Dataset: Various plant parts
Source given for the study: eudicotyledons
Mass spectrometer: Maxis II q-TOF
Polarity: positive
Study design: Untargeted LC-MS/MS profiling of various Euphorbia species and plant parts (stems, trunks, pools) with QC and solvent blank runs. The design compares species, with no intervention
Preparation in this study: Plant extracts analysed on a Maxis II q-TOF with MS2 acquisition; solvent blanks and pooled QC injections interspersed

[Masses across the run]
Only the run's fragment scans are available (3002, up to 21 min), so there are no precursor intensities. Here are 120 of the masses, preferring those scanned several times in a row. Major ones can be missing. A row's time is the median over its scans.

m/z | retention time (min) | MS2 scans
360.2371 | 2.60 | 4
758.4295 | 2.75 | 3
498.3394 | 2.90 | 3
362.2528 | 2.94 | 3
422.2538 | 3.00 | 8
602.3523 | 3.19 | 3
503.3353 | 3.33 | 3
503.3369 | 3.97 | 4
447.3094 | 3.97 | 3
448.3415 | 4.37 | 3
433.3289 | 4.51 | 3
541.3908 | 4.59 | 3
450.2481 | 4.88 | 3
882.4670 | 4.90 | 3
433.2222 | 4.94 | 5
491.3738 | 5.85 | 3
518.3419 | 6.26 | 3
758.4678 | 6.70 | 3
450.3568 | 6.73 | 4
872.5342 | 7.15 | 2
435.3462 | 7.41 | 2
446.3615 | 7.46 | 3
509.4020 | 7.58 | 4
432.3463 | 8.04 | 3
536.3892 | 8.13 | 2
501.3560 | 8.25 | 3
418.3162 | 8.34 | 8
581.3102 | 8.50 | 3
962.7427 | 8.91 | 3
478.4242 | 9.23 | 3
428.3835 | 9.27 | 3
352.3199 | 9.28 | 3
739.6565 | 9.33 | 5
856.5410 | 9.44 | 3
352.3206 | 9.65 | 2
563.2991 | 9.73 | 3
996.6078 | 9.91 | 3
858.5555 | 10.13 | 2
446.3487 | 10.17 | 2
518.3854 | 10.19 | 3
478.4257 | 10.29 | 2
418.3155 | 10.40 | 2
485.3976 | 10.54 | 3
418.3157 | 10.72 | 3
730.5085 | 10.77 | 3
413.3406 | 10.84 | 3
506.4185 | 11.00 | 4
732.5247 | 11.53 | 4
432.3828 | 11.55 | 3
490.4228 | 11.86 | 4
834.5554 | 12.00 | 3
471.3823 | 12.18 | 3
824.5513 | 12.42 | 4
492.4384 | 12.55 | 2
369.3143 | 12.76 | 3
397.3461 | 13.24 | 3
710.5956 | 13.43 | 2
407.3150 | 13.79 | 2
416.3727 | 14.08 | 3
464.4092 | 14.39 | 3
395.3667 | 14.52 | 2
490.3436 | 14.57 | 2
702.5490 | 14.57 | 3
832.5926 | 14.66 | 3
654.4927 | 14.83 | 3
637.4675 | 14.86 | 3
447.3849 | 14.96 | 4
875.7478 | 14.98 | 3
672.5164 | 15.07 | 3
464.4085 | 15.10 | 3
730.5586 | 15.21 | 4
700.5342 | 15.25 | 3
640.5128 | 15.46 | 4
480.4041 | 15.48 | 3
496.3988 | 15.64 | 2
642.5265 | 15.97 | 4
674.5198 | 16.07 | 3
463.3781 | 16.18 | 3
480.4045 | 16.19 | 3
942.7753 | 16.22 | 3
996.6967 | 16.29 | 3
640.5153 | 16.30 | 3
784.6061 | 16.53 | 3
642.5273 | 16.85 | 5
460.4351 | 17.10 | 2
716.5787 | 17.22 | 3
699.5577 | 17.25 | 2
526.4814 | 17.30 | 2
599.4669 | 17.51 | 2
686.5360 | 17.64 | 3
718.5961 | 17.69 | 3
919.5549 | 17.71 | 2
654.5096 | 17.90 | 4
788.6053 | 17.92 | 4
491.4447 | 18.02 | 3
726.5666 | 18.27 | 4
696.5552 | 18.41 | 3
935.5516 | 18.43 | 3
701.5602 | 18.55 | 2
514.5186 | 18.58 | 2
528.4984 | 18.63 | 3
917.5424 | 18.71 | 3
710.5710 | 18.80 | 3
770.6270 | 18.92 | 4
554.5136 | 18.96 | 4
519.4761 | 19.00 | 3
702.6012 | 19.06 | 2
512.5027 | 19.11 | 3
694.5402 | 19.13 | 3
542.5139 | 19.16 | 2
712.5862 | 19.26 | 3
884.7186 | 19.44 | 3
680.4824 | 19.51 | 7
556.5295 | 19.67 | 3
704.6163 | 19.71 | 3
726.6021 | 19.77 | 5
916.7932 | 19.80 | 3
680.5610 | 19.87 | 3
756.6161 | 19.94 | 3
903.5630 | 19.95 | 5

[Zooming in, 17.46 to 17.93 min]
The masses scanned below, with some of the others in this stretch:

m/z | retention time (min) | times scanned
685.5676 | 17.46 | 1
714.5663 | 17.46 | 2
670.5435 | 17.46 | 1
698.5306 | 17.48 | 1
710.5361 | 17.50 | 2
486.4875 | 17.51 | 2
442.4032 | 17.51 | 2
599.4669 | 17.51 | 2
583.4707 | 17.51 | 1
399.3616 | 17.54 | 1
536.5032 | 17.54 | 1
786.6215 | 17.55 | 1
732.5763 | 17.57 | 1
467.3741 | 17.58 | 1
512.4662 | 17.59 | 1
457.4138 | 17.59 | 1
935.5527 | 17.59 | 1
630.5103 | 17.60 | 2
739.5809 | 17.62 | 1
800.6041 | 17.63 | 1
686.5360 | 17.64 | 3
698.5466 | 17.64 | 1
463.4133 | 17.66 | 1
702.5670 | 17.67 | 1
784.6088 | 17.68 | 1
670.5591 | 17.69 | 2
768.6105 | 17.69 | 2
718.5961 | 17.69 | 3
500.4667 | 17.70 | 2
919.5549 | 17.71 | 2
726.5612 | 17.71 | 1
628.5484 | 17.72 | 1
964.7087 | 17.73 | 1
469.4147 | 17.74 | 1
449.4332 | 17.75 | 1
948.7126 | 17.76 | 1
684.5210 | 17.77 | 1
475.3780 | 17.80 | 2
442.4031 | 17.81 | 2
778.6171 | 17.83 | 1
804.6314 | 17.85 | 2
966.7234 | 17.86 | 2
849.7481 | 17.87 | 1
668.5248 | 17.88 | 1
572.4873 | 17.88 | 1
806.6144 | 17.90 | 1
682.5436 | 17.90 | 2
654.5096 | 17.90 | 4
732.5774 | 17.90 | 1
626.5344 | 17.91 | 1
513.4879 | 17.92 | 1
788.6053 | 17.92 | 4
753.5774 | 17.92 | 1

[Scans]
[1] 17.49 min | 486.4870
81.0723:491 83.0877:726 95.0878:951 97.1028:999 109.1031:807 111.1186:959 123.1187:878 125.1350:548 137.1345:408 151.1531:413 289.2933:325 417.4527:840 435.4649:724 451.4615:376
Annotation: C30H64NO3+; most likely C30H60O3 as [M+NH4]+. No structure assigned. Much of the strong signal is not assigned to this ion.

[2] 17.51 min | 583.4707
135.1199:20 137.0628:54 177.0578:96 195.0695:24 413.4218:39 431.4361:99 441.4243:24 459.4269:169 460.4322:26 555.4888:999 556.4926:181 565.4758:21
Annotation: Best ion formula, uncertain: C38H63O4+. A better scan would help confirm this. Much of the strong signal is not assigned to this ion.

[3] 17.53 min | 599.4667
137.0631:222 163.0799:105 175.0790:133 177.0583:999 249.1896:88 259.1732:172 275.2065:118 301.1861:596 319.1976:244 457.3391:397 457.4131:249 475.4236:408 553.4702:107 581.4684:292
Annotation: The ion is C38H63O5+. A better scan would help confirm this. Much of the strong signal is not assigned to this ion.

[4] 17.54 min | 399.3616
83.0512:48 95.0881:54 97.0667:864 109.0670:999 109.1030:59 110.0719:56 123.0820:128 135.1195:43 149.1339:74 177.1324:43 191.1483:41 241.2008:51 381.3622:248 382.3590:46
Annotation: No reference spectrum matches. No formula scored well. Fragments with one fitting formula: 123.0820 C8H11O+.

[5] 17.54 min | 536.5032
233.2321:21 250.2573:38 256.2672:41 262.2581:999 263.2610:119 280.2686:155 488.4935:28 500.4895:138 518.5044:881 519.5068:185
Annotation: The ion is C34H66NO3+. A better scan would help confirm this. Much of the strong signal is not assigned to this ion.

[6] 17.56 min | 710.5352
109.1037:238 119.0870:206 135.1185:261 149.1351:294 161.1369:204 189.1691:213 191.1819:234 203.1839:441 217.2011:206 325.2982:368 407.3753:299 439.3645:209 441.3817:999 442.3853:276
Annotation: Best ion formula, uncertain: C44H72NO6+. A better scan would help confirm this.

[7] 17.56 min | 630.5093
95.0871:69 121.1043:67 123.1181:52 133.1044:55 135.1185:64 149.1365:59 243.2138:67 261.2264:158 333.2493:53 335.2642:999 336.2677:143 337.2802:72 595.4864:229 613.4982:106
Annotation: The ion is C39H68NO5+. Class: Glycerolipids.
Peak formulas, by exact mass:
m/z 95.0871 C7H11+

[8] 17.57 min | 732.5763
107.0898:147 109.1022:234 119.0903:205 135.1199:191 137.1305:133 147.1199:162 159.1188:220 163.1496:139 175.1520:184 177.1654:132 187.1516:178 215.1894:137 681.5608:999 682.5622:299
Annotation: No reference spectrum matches. No formula scored well. Fragments with one fitting formula: 109.1022 C8H13+.

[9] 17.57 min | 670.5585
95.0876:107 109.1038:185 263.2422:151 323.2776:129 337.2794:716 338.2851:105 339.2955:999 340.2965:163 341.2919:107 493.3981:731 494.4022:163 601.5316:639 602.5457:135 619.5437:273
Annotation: Best ion formula, uncertain: C39H76NO7+.

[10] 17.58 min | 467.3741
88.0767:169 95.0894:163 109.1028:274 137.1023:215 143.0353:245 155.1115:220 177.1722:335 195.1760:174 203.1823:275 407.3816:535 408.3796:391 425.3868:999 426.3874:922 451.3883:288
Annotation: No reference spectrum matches. No formula scored well. Fragments with one fitting formula: 109.1028 C8H13+, 88.0767 C4H10NO+.

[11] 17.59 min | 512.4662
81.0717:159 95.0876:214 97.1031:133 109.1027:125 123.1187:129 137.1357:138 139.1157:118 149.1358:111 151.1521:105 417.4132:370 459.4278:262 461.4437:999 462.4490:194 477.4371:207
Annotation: Best ion formula, uncertain: C31H62NO4+.

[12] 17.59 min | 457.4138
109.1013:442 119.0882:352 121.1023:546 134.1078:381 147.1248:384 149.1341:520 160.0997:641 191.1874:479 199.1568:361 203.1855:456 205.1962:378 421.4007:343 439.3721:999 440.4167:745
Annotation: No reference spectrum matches. No formula scored well.

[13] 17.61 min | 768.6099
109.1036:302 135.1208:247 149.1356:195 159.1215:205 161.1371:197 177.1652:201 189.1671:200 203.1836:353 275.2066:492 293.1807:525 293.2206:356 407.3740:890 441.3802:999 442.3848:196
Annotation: Best ion formula, uncertain: C48H82NO6+. A better scan would help confirm this.
Peak formulas, by exact mass:
m/z 177.1652 C13H21+

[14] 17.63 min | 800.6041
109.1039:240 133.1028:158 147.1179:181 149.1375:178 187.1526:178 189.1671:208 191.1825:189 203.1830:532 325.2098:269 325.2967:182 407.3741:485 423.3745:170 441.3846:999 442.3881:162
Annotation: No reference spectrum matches. No formula scored well.

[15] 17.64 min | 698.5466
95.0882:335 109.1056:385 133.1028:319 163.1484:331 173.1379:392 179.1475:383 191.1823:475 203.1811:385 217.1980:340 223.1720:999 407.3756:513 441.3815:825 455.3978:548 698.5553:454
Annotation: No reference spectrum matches. No formula scored well.

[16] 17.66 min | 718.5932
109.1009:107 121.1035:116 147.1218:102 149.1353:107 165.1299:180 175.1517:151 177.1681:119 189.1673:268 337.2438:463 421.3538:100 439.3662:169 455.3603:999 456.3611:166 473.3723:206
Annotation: Best ion formula, uncertain: C44H80NO6+. A better scan would help confirm this.
Peak formulas, by exact mass:
m/z 421.3538 C23H49O6+
m/z 109.1009 C8H13+

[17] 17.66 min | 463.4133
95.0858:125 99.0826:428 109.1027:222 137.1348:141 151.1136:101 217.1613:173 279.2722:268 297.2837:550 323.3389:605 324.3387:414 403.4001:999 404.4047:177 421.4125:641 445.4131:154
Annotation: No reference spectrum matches. No formula scored well. Fragments with one fitting formula: 109.1027 C8H13+.

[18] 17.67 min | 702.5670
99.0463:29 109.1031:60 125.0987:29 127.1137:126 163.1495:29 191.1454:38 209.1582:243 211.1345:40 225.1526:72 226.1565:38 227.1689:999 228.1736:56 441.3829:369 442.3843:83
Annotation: Best ion formula, uncertain: C43H76NO6+. A better scan would help confirm this.

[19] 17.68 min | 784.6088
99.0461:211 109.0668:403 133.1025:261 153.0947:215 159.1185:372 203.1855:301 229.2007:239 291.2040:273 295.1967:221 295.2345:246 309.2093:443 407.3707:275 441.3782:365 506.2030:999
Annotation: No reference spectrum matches. No formula scored well.

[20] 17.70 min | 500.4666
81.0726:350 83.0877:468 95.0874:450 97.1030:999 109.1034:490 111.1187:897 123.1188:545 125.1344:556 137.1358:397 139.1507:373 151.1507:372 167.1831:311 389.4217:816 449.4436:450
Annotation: C30H62NO4+; most likely C30H58O4 as [M+NH4]+. No structure assigned. Much of the strong signal is not assigned to this ion.

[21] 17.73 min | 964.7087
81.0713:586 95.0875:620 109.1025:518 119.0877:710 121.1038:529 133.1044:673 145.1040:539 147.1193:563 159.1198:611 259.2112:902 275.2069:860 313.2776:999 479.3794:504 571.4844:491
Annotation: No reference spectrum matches. No formula scored well. Fragments with one fitting formula: 109.1025 C8H13+, 81.0713 C6H9+.

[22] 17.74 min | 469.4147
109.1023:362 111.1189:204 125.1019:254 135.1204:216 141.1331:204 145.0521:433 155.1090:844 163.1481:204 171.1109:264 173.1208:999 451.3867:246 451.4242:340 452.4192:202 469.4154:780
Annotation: Best ion formula, uncertain: C31H53N2O+. This ion alone may not settle the call. Much of the strong signal is not assigned to this ion.

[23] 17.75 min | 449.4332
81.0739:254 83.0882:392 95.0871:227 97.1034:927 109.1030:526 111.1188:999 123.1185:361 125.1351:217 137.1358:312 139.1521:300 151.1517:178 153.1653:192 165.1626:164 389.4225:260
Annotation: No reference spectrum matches. No formula scored well. Fragments with one fitting formula: 153.1653 C11H21+, 95.0871 C7H11+.

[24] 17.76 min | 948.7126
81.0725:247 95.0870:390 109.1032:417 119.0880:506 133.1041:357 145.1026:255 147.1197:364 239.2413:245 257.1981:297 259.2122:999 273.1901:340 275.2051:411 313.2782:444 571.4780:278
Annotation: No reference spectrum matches. No formula scored well. Fragments with one fitting formula: 95.0870 C7H11+.

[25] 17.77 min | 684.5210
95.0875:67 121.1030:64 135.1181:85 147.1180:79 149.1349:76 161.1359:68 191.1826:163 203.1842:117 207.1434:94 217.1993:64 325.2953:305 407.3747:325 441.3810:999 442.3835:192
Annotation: Best ion formula, uncertain: C42H70NO6+.

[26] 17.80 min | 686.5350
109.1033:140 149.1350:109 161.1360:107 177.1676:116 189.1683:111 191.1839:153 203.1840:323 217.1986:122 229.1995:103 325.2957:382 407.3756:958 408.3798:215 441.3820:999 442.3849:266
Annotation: Best ion formula, uncertain: C35H76NO11+. The call may need more than this one scan.

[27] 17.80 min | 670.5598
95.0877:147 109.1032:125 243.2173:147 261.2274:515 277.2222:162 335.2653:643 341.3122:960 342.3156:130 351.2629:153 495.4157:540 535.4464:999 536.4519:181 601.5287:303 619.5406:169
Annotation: The ion is C39H76NO7+. A better scan would help confirm this.

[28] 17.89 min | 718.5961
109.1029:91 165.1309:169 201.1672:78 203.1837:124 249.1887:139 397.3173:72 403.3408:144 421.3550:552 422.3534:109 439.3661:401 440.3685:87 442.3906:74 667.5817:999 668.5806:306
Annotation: Best ion formula, uncertain: C44H80NO6+.

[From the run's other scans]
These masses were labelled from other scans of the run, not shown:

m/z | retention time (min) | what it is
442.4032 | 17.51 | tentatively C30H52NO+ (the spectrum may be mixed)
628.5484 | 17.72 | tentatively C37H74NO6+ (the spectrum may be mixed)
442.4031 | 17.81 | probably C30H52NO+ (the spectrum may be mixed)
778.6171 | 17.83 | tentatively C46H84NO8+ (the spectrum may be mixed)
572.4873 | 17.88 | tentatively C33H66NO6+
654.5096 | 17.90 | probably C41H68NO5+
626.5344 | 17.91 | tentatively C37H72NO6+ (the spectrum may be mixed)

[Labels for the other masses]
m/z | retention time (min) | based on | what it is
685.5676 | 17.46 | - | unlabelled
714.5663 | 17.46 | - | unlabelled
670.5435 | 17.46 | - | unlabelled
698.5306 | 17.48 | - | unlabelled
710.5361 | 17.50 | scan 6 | tentatively C44H72NO6+
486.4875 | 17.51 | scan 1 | probably C30H60O3 [M+NH4]+ (the spectrum may be mixed)
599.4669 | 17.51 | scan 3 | probably C38H63O5+ (the spectrum may be mixed)
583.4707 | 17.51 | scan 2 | tentatively C38H63O4+ (the spectrum may be mixed)
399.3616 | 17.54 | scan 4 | unlabelled
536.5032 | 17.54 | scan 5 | probably C34H66NO3+ (the spectrum may be mixed)
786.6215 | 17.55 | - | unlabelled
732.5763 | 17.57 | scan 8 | unlabelled
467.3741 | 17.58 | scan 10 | unlabelled
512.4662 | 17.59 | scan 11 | tentatively C31H62NO4+
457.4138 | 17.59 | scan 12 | unlabelled
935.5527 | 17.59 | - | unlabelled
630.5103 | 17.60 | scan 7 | C39H68NO5+
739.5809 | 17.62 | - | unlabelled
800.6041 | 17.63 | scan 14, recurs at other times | unlabelled (perhaps background, or a peak's tail)
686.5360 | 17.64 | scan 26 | tentatively C35H76NO11+
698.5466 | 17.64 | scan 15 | unlabelled
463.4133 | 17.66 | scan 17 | unlabelled
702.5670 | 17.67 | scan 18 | tentatively C43H76NO6+
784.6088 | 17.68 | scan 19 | unlabelled
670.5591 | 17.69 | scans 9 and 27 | tentatively C39H76NO7+
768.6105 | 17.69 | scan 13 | tentatively C48H82NO6+
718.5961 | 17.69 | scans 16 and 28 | tentatively C44H80NO6+
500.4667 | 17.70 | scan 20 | probably C30H58O4 [M+NH4]+ (the spectrum may be mixed)
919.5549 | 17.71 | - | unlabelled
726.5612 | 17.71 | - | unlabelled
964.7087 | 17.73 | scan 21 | unlabelled
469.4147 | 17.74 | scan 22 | tentatively C31H53N2O+ (the spectrum may be mixed)
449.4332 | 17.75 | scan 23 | unlabelled
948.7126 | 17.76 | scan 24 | unlabelled
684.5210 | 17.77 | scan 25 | tentatively C42H70NO6+
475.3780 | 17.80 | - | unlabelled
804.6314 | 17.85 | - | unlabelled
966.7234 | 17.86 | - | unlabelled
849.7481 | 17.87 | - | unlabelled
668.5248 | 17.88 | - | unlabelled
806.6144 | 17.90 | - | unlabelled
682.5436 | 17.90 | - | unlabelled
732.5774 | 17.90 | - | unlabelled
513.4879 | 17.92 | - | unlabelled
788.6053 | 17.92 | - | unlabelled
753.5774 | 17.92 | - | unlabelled